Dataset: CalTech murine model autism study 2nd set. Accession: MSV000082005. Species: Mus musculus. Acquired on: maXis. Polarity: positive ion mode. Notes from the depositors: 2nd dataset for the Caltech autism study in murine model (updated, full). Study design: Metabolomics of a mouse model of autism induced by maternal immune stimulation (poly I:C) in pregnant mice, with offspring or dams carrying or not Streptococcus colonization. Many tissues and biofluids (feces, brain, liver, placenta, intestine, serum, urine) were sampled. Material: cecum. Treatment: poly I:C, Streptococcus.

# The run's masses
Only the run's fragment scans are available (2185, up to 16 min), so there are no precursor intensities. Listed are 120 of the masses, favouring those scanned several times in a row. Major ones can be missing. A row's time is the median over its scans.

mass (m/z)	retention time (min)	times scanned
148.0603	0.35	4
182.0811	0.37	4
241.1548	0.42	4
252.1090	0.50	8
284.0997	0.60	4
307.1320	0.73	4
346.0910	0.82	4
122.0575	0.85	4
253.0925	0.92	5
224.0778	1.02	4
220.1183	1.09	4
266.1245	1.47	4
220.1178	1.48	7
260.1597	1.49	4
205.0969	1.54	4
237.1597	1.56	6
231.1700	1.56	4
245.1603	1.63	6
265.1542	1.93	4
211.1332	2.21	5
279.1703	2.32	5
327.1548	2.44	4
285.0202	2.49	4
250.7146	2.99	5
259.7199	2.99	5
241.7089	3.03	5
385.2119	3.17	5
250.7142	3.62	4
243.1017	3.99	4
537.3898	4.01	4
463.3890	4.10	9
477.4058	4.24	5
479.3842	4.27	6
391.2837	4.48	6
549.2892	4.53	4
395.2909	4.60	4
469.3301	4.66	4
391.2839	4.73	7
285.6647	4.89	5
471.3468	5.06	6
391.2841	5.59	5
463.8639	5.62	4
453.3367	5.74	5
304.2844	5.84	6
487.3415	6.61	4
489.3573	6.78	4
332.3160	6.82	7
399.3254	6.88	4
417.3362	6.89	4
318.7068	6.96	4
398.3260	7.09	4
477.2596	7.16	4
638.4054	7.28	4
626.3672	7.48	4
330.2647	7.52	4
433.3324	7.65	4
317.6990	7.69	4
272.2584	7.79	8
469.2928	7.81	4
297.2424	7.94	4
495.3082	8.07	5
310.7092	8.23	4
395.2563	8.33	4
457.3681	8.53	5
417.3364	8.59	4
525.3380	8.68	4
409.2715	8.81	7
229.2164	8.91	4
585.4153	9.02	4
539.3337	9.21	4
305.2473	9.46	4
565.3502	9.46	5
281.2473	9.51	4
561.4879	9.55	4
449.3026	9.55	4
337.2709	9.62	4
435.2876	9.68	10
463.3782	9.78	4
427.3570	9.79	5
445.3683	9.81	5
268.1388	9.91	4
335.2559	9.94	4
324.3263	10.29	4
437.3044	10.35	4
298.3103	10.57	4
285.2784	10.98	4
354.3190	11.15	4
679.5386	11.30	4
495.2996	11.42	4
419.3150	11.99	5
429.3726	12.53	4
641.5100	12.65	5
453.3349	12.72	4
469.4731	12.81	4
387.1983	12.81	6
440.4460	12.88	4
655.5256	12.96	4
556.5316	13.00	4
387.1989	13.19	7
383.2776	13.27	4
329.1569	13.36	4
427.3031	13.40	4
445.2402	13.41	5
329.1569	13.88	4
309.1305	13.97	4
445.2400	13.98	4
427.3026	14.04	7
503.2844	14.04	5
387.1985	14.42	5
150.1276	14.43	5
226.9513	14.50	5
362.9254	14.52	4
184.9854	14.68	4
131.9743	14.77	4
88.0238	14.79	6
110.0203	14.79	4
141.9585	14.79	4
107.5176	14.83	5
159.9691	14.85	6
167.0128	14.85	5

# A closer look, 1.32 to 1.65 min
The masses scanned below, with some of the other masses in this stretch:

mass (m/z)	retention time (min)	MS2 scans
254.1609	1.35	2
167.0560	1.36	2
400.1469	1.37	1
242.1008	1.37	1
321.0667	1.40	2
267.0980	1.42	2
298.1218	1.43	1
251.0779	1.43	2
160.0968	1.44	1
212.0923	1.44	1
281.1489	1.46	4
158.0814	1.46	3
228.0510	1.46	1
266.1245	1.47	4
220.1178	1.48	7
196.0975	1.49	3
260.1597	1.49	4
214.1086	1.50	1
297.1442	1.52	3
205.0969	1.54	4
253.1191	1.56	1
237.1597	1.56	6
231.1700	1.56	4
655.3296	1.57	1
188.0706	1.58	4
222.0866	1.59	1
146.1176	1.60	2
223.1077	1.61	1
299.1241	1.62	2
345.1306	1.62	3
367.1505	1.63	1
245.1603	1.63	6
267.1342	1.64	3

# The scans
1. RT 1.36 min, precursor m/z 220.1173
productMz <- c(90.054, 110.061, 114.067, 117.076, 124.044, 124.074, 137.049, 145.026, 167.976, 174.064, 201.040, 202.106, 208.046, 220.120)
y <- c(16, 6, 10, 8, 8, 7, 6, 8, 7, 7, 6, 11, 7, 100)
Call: Precursor loses H2O to 202.106. Formula: undetermined. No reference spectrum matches.

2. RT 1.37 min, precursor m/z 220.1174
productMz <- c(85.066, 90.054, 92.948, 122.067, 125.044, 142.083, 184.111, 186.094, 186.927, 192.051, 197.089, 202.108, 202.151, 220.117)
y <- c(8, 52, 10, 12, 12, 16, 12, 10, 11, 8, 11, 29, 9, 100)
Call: Ion C9H18NO5+, likely [M+H]+ of C9H17NO5; structure open.

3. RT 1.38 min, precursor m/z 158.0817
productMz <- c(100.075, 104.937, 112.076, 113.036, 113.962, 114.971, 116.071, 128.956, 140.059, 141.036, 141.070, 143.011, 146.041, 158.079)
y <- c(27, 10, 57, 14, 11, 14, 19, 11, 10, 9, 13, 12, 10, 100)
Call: Precursor loses C2H2O to 116.071, CH2O2 to 112.076. Ranked ion formulas (unconfirmed): C7H12NO3+, score 0.58. Top candidate: [M+H]+ of C7H11NO3. Under C7H12NO3+: fragment formulas: 116.071 C5H10NO2+, 112.076 C6H10NO+, 100.075 C5H10NO+. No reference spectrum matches.

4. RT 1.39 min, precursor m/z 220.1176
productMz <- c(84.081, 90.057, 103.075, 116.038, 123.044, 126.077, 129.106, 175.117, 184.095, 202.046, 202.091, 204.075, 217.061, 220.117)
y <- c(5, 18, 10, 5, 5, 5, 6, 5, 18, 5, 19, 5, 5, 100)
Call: Best ion formula, uncertain: C9H18NO5+.

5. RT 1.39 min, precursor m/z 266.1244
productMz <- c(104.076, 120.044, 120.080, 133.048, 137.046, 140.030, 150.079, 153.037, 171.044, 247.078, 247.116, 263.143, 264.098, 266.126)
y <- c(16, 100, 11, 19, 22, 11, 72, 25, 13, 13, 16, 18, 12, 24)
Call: Best ion formula, uncertain: C11H16N5O3+. This scan alone may not settle the call.
Fragment ions:
  266.126 = C11H16N5O3+ (precursor)
  171.044 = C9H5N3O+•
  137.046 = C5H5N4O+
  120.080 = C8H10N+
  120.044 = C7H6NO+

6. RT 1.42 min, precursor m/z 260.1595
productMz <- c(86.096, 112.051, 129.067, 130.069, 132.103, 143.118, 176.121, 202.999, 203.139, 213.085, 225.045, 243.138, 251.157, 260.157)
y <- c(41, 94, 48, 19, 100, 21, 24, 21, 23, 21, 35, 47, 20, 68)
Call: By mass alone: 86.096 C5H12N+. Formula: undetermined. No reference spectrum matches.

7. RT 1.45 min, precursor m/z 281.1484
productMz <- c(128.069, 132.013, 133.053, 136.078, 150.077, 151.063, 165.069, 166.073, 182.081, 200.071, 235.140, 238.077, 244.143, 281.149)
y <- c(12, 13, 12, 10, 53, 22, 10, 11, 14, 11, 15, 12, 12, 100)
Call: Best ion formula, uncertain: C14H21N2O4+. This scan alone may not settle the call.

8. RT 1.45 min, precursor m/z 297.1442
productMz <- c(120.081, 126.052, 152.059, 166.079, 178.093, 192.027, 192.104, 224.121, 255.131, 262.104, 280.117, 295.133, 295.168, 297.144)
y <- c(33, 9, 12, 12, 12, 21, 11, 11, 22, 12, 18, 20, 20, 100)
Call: Ion formula C14H21N2O5+; adduct and structure open. This scan alone may not settle the call.

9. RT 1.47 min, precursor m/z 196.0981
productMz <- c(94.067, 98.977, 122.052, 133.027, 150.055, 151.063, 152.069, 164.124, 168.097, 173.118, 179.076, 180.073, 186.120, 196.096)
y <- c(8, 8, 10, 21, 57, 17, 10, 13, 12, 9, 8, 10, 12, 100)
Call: Best ion formula, uncertain: C10H14NO3+.

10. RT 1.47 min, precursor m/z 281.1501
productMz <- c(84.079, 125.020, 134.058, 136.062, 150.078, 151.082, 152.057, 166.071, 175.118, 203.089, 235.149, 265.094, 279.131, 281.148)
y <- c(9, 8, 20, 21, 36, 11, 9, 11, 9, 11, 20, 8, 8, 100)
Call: Best ion formula, uncertain: C14H21N2O4+. This scan alone may not settle the call.

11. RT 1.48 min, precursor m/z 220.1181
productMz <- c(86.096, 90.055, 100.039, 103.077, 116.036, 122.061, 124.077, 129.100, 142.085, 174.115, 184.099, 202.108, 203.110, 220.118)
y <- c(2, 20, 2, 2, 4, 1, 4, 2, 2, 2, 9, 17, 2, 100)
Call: Likely pantothenic acid, CC(C)(CO)C(O)C(=O)NCCC(=O)O (C9H17NO5, [M+H]+).
Fragment ions:
  220.118 = C9H18NO5+ (precursor)
  202.108 = C9H16NO4+ (H2O lost)
  142.085 = C7H12NO2+ (C2H6O3 lost)
  124.077 = C7H10NO+
  122.061 = C7H8NO+
  116.036 = C4H6NO3+
  100.039 = C4H6NO2+
  90.055 = C3H8NO2+
  86.096 = C5H12N+
Structure candidates for C9H17NO5 [M+H]+, most likely first:
  pantothenic acid, CC(C)(CO)C(O)C(=O)NCCC(=O)O, p=0.89
  not listed, p=0.11

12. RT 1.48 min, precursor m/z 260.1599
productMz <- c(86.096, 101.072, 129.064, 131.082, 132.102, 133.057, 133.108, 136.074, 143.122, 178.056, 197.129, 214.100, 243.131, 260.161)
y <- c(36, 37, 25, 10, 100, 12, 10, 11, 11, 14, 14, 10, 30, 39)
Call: Best ion formula, uncertain: C11H22N3O4+.
Fragment ions:
  260.161 = C11H22N3O4+ (precursor)
  197.129 = C10H17N2O2+ (CH5NO2 lost)
  132.102 = C6H14NO2+
  131.082 = C5H11N2O2+
  101.072 = C4H9N2O+
  86.096 = C5H12N+

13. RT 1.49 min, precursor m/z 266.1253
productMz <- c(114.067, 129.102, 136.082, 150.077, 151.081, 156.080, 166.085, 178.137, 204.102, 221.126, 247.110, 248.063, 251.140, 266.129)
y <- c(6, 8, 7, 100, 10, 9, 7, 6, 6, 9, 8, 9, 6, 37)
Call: Best ion formula, uncertain: C11H16N5O3+. This scan alone may not settle the call.
Fragment ions:
  150.077 = C6H8N5+
  129.102 = C6H13N2O+
  114.067 = C4H8N3O+
Structure candidates for C11H15N5O3 [M+H]+, most likely first:
  N6-Methyl-deoxyadenosine, CNc1ncnc2c1ncn2C1CC(O)C(CO)O1, p=0.14
  not listed, p=0.86

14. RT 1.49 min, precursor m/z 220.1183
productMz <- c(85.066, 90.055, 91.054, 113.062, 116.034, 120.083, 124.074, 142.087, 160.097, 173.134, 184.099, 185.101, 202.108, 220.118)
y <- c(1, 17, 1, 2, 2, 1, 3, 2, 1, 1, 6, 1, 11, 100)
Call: Likely pantothenic acid, CC(C)(CO)C(O)C(=O)NCCC(=O)O (C9H17NO5, [M+H]+).
Fragment ions:
  220.118 = C9H18NO5+ (precursor)
  202.108 = C9H16NO4+ (H2O lost)
  160.097 = C7H14NO3+ (C2H4O2 lost)
  142.087 = C7H12NO2+ (C2H6O3 lost)
  116.034 = C4H6NO3+
  91.054 = C7H7+
  90.055 = C3H8NO2+
  85.066 = C5H9O+
Structure candidates for C9H17NO5 [M+H]+, most likely first:
  pantothenic acid, CC(C)(CO)C(O)C(=O)NCCC(=O)O, p=0.90
  not listed, p=0.10

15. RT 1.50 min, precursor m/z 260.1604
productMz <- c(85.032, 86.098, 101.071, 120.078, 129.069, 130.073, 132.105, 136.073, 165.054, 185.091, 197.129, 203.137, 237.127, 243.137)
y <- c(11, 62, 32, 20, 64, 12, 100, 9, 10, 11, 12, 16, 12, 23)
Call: Best ion formula, uncertain: C11H22N3O4+.

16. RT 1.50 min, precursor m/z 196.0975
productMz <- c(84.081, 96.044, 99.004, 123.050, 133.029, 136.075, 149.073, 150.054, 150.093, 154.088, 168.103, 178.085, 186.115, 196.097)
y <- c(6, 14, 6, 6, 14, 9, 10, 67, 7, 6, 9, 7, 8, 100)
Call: Ion C10H14NO3+, likely [M+H]+ of C10H13NO3; structure open.
Fragment ions:
  196.097 = C10H14NO3+ (precursor)
  178.085 = C10H12NO2+ (H2O lost)
  168.103 = C9H14NO2+ (CO lost)
  150.054 = C8H8NO2+ (C2H6O lost)
  136.075 = C8H10NO+ (C2H4O2 lost)
  133.029 = C8H5O2+
  96.044 = C5H6NO+
  84.081 = C5H10N+

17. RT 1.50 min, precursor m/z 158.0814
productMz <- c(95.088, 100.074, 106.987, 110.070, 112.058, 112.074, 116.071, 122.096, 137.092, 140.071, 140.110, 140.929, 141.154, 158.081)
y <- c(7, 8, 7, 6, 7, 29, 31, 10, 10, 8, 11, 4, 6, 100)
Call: Ion C7H12NO3+, likely [M+H]+ of C7H11NO3; structure open.

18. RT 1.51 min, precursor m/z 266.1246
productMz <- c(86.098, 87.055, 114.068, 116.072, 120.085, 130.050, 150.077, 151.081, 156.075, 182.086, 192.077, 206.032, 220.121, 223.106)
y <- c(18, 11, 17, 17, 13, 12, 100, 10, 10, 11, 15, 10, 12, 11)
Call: Best ion formula, uncertain: C11H16N5O3+. This scan alone may not settle the call.
Fragment ions:
  223.106 = C9H13N5O2+•
  220.121 = C10H14N5O+ (CH2O2 lost)
  192.077 = C9H10N3O2+ (C2H6N2O lost)
  150.077 = C6H8N5+
  130.050 = C5H8NO3+
  87.055 = C3H7N2O+

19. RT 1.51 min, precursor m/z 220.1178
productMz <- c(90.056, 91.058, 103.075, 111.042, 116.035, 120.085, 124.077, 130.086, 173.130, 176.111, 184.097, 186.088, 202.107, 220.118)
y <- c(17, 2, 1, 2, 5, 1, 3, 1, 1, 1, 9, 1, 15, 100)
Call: Level 3: C9H17NO5 | [M+H]+ | pantothenic acid or isomer | CC(C)(CO)C(O)C(=O)NCCC(=O)O.
Fragment ions:
  220.118 = C9H18NO5+ (precursor)
  202.107 = C9H16NO4+ (H2O lost)
  184.097 = C9H14NO3+ (2 H2O lost)
  116.035 = C4H6NO3+
  103.075 = C5H11O2+
  90.056 = C3H8NO2+

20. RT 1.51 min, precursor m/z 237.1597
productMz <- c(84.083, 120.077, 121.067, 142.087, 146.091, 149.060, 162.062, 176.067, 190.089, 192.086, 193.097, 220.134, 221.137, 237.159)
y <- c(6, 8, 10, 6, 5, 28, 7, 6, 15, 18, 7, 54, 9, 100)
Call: Ion C13H21N2O2+, likely [M+H]+ of C13H20N2O2; structure open.
Fragment ions:
  237.159 = C13H21N2O2+ (precursor)
  220.134 = C13H18NO2+ (NH3 lost)
  193.097 = C10H13N2O2+ (C3H8 lost)
  149.060 = C9H9O2+ (C4H12N2 lost)
  142.087 = C7H12NO2+ (C6H9N lost)

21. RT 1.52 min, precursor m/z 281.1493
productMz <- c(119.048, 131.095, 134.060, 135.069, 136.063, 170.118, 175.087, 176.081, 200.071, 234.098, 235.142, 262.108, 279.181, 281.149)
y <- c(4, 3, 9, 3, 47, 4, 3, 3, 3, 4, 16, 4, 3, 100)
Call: [M+H]+ of C14H20N2O4; a weak lead is Tyrosyl-Valine, CC(C)C(NC(=O)C(N)Cc1ccc(O)cc1)C(=O)O or something close to it. This scan alone may not settle the call.
Fragment ions:
  281.149 = C14H21N2O4+ (precursor)
  200.071 = C12H10NO2+
  175.087 = C10H11N2O+
  170.118 = C9H16NO2+
  136.063 = C7H8N2O+•
  134.060 = C8H8NO+
Structure candidates for C14H20N2O4 [M+H]+, most likely first:
  Tyrosyl-Valine, CC(C)C(NC(=O)C(N)Cc1ccc(O)cc1)C(=O)O, p=0.16
  CCCC(NC(=O)C(N)Cc1ccc(O)cc1)C(=O)O (in silico), p=0.03
  not listed, p=0.81

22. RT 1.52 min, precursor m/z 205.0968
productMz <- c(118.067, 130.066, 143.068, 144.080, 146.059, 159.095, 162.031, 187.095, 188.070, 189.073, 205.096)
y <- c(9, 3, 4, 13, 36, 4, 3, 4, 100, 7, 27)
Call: Likely Tryptophan, NC(Cc1c[nH]c2ccccc12)C(=O)O (C11H12N2O2, [M+H]+). This scan alone may not settle the call.
Fragment ions:
  205.096 = C11H13N2O2+ (precursor)
  188.070 = C11H10NO2+ (NH3 lost)
  144.080 = C10H10N+ (CH3NO2 lost)
Structure candidates for C11H12N2O2 [M+H]+, most likely first:
  Tryptophan, NC(Cc1c[nH]c2ccccc12)C(=O)O, p=0.87
  not listed, p=0.13

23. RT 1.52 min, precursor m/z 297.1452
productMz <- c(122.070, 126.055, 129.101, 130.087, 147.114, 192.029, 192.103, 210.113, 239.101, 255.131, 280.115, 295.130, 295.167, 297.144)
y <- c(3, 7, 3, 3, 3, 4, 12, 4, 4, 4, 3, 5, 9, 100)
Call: Best ion formula, uncertain: C14H21N2O5+.

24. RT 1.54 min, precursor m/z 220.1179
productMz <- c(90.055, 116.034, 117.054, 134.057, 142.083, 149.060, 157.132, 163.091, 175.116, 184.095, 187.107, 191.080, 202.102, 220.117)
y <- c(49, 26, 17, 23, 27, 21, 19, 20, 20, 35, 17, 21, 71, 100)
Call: Ion C9H18NO5+, likely [M+H]+ of C9H17NO5; structure open.

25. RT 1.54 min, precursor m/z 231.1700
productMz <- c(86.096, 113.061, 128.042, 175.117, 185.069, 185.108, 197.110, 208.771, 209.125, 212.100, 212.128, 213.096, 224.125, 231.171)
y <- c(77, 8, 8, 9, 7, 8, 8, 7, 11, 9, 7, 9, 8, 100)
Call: Best ion formula, uncertain: C11H23N2O3+.
Fragment ions:
  231.171 = C11H23N2O3+ (precursor)
  86.096 = C5H12N+

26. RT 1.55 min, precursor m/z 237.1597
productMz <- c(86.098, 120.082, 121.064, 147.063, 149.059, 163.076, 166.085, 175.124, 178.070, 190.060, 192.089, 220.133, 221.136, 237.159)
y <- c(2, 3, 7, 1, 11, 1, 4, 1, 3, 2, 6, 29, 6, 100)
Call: Ion C13H21N2O2+, likely [M+H]+ of C13H20N2O2; structure open.
Fragment ions:
  237.159 = C13H21N2O2+ (precursor)
  220.133 = C13H18NO2+ (NH3 lost)
  175.124 = C11H15N2+ (C2H6O2 lost)
  166.085 = C9H12NO2+ (C4H9N lost)
  163.076 = C10H11O2+ (C3H10N2 lost)
  149.059 = C9H9O2+ (C4H12N2 lost)
  121.064 = C8H9O+
  120.082 = C8H10N+
Structure candidates for C13H20N2O2 [M+H]+, most likely first:
  N-(4-aminobutyl)-3-(2-hydroxyphenyl)propanamide, NCCCCNC(=O)CCc1ccccc1O, p=0.31
  N-(4-aminobutyl)-3-(4-hydroxyphenyl)propanimidic acid, NCCCCNC(=O)CCc1ccc(O)cc1, p=0.09
  not listed, p=0.60

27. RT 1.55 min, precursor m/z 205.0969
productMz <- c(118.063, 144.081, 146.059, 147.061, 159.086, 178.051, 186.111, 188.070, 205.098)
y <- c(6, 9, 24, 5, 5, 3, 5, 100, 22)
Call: Likely Tryptophan, NC(Cc1c[nH]c2ccccc12)C(=O)O (C11H12N2O2, [M+H]+). This scan alone may not settle the call.
Fragment ions:
  205.098 = C11H13N2O2+ (precursor)
  188.070 = C11H10NO2+ (NH3 lost)
  146.059 = C9H8NO+ (C2H5NO lost)
  144.081 = C10H10N+ (CH3NO2 lost)
Structure candidates for C11H12N2O2 [M+H]+, most likely first:
  Tryptophan, NC(Cc1c[nH]c2ccccc12)C(=O)O, p=0.87
  not listed, p=0.13

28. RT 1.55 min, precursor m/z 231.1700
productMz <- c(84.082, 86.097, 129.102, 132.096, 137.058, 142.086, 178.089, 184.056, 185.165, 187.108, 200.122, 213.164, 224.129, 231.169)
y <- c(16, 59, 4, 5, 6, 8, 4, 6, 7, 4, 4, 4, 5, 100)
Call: Ion C11H23N2O3+, likely [M+H]+ of C11H22N2O3; structure open. Class: Carboxylic acids and derivatives.
Fragment ions:
  231.169 = C11H23N2O3+ (precursor)
  187.108 = C8H15N2O3+ (C3H8 lost)
  185.165 = C10H21N2O+ (CH2O2 lost)
  142.086 = C7H12NO2+ (C4H11NO lost)
  129.102 = C6H13N2O+
  86.097 = C5H12N+
  84.082 = C5H10N+

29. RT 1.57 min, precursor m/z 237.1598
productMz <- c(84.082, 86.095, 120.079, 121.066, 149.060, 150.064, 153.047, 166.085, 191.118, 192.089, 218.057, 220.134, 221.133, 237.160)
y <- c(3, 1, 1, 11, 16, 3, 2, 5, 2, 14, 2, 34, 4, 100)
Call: Ion C13H21N2O2+, likely [M+H]+ of C13H20N2O2; structure open.
Fragment ions:
  237.160 = C13H21N2O2+ (precursor)
  220.134 = C13H18NO2+ (NH3 lost)
  191.118 = C11H15N2O+ (C2H6O lost)
  166.085 = C9H12NO2+ (C4H9N lost)
  149.060 = C9H9O2+ (C4H12N2 lost)
  121.066 = C8H9O+
  84.082 = C5H10N+
Structure candidates for C13H20N2O2 [M+H]+, most likely first:
  N-(4-aminobutyl)-3-(2-hydroxyphenyl)propanamide, NCCCCNC(=O)CCc1ccccc1O, p=0.31
  N-(4-aminobutyl)-3-(4-hydroxyphenyl)propanimidic acid, NCCCCNC(=O)CCc1ccc(O)cc1, p=0.09
  not listed, p=0.60

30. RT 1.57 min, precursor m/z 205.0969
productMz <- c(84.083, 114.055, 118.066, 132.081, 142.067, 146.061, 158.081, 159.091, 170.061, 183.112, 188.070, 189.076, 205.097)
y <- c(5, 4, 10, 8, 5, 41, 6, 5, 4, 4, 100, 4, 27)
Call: Formula C11H12N2O2, ion [M+H]+. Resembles Tryptophan (C(c1c[nH]c2ccccc12)C(N)C(=O)O) but not peak for peak; possibly an isomer. Ambiguous: O=C(O)CNCc1c[nH]c2ccccc12 fits too.
Fragment ions:
  205.097 = C11H13N2O2+ (precursor)
  188.070 = C11H10NO2+ (NH3 lost)
  170.061 = C11H8NO+ (H2O + NH3 lost)
  159.091 = C10H11N2+ (CH2O2 lost)
  146.061 = C9H8NO+ (C2H5NO lost)
  142.067 = C10H8N+ (CH5NO2 lost)
  132.081 = C9H10N+ (C2H3NO2 lost)
  118.066 = C8H8N+ (C3H5NO2 lost)

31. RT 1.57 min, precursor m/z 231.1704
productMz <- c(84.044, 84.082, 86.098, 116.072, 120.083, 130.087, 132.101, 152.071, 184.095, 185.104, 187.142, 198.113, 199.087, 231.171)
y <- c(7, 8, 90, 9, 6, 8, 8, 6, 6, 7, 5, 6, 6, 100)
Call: Ion formula C11H23N2O3+; adduct and structure open. This scan alone may not settle the call.

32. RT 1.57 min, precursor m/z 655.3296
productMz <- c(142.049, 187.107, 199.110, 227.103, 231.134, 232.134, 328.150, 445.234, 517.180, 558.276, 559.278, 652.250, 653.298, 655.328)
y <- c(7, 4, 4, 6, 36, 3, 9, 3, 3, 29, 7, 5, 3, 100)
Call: Ion C29H47N6O11+, likely [M+H]+ of C29H46N6O11; structure open.
Fragment ions:
  655.328 = C29H47N6O11+ (precursor)
  558.276 = C24H40N5O10+ (C5H7NO lost)
  328.150 = C14H22N3O6+
  232.134 = C14H18NO2+
  231.134 = C10H19N2O4+
  199.110 = C9H15N2O3+
  142.049 = C4H6N4O2+•
Structure candidates for C29H46N6O11 [M+H]+, most likely first:
  CC(C)C(NC(=O)C1CC(O)CN1C(=O)C(NC(=O)C1CC(O)CN1C(=O)C1CC(O)CN1C(=O)C1CCCN1)C(C)O)C(=O)O (in silico), p=0.16
  not listed, p=0.84

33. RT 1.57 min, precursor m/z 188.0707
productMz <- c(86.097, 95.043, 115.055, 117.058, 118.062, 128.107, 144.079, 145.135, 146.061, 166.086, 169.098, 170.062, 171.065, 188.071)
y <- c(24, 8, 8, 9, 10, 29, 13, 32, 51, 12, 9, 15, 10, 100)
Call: Appears at about the same time as scan 22, and the two masses fit one molecule, C11H12N2O2, as [M+H]+ there and [M+H-NH3]+ here. The ion is then C11H10NO2+.

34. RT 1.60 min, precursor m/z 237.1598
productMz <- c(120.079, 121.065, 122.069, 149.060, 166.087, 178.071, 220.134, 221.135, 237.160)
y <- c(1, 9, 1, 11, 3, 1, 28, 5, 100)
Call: Tentatively N-(4-aminobutyl)-3-(2-hydroxyphenyl)propanamide, NCCCCNC(=O)CCc1ccccc1O (C13H20N2O2, [M+H]+).
Fragment ions:
  237.160 = C13H21N2O2+ (precursor)
  220.134 = C13H18NO2+ (NH3 lost)
  166.087 = C9H12NO2+ (C4H9N lost)
  149.060 = C9H9O2+ (C4H12N2 lost)
  121.065 = C8H9O+
Structure candidates for C13H20N2O2 [M+H]+, most likely first:
  N-(4-aminobutyl)-3-(2-hydroxyphenyl)propanamide, NCCCCNC(=O)CCc1ccccc1O, p=0.62
  N-(4-aminobutyl)-3-(4-hydroxyphenyl)propanimidic acid, NCCCCNC(=O)CCc1ccc(O)cc1, p=0.04
  not listed, p=0.34

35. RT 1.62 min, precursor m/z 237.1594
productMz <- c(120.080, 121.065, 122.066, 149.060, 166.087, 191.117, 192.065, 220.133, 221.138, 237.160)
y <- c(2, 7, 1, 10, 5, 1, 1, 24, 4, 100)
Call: Ion C13H21N2O2+, likely [M+H]+ of C13H20N2O2; structure open.
Fragment ions:
  237.160 = C13H21N2O2+ (precursor)
  220.133 = C13H18NO2+ (NH3 lost)
  191.117 = C11H15N2O+ (C2H6O lost)
  166.087 = C9H12NO2+ (C4H9N lost)
  149.060 = C9H9O2+ (C4H12N2 lost)
  121.065 = C8H9O+
Structure candidates for C13H20N2O2 [M+H]+, most likely first:
  N-(4-aminobutyl)-3-(2-hydroxyphenyl)propanamide, NCCCCNC(=O)CCc1ccccc1O, p=0.31
  N-(4-aminobutyl)-3-(4-hydroxyphenyl)propanimidic acid, NCCCCNC(=O)CCc1ccc(O)cc1, p=0.09
  not listed, p=0.60

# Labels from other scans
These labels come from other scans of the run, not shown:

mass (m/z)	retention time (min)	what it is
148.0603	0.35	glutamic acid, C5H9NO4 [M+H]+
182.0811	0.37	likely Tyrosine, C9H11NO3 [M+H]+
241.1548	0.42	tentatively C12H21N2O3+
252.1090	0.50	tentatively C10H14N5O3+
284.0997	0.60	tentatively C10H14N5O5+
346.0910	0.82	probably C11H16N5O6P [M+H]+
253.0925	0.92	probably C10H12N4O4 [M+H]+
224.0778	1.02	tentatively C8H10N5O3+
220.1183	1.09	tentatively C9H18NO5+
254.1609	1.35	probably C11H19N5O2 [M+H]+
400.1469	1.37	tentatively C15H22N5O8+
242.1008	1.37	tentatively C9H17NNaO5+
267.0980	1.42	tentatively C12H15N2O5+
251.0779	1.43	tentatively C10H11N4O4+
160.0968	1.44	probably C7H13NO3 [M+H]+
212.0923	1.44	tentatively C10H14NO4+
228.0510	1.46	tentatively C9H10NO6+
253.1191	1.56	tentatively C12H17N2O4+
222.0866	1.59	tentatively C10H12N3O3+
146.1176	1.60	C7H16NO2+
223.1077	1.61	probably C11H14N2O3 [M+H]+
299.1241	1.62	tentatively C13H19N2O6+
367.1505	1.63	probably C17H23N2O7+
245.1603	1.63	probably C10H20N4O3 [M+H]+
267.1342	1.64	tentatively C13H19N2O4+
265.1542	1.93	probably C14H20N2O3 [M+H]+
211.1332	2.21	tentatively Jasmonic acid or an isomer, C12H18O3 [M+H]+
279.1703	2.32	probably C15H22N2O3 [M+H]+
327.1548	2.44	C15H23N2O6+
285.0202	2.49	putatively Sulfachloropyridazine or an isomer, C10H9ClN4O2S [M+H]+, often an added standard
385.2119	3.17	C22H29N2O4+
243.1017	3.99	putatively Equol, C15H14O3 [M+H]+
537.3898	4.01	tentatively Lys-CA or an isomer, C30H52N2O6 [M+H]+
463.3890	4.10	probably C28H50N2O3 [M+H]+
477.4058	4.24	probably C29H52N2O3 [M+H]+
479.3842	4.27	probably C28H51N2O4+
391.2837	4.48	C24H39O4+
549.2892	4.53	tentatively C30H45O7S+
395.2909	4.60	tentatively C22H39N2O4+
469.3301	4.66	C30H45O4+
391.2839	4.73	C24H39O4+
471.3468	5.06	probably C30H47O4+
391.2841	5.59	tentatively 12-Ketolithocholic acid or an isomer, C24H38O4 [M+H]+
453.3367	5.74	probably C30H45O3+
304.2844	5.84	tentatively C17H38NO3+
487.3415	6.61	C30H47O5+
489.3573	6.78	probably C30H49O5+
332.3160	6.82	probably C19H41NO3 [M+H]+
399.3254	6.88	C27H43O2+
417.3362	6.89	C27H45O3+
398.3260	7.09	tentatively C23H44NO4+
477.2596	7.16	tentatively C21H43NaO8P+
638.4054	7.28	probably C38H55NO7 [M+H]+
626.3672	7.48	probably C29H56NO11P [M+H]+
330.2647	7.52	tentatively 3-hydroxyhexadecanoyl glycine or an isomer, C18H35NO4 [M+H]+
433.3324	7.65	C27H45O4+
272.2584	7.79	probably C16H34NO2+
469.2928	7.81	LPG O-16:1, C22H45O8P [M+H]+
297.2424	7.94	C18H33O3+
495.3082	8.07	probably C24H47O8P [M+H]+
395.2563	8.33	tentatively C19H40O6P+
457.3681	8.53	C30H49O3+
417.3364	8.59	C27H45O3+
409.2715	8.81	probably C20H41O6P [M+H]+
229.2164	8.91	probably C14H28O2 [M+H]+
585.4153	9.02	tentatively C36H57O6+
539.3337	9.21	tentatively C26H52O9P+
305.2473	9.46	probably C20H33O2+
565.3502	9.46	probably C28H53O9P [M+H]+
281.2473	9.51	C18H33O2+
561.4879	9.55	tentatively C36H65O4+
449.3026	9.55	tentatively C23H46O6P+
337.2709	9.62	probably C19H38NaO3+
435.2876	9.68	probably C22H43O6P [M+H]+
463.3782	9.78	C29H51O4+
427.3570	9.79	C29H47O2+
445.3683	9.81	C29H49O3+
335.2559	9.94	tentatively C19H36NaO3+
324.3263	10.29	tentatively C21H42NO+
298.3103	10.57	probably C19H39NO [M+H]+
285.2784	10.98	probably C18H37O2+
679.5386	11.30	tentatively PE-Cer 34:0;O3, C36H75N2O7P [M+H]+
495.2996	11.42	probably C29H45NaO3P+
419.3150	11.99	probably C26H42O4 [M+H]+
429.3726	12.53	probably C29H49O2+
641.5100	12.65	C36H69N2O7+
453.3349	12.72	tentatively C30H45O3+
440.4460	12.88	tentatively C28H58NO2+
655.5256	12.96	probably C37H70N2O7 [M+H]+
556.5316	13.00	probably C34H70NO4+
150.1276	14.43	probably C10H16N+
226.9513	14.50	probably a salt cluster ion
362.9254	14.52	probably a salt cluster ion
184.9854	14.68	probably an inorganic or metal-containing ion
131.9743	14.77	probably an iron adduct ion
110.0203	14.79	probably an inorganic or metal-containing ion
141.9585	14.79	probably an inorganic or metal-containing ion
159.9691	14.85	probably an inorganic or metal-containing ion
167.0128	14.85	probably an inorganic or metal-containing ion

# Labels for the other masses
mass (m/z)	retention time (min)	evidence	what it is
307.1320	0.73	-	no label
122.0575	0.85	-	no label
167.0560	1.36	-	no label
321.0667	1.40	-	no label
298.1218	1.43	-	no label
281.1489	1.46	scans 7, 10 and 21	tentatively Tyrosyl-Valine or an isomer, C14H20N2O4 [M+H]+
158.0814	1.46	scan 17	probably C7H11NO3 [M+H]+
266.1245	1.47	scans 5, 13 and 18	tentatively C11H16N5O3+
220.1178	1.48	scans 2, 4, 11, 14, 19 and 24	likely pantothenic acid, C9H17NO5 [M+H]+
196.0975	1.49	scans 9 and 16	probably C10H13NO3 [M+H]+
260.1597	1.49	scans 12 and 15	tentatively C11H22N3O4+
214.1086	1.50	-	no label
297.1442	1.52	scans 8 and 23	probably C14H21N2O5+
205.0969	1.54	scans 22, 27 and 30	likely Tryptophan, C11H12N2O2 [M+H]+
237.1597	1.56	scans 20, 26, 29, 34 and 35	tentatively N-(4-aminobutyl)-3-(2-hydroxyphenyl)propanamide, C13H20N2O2 [M+H]+
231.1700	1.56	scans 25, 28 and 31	probably C11H22N2O3 [M+H]+
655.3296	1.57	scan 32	probably C29H46N6O11 [M+H]+
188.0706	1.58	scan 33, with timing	probably [M+H-NH3]+ of the molecule that gives 205.0969 (likely Tryptophan)
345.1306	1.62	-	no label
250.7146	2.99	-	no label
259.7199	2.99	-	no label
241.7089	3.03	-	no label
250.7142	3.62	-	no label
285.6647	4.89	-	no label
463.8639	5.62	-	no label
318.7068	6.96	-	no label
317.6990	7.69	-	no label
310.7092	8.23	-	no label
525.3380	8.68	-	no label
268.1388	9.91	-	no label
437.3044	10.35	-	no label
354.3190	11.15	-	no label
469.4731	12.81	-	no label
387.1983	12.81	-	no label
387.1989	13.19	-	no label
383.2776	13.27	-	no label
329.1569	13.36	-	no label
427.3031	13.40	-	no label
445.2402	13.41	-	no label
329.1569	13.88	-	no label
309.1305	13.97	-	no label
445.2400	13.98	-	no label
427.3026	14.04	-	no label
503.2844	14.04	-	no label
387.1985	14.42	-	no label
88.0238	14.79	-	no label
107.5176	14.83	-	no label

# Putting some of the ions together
- At 1.54 min, 2 masses probably come from one molecule, likely Tryptophan (C11H12N2O2): 205.0969 [M+H]+ and 188.0706 [M+H-NH3]+.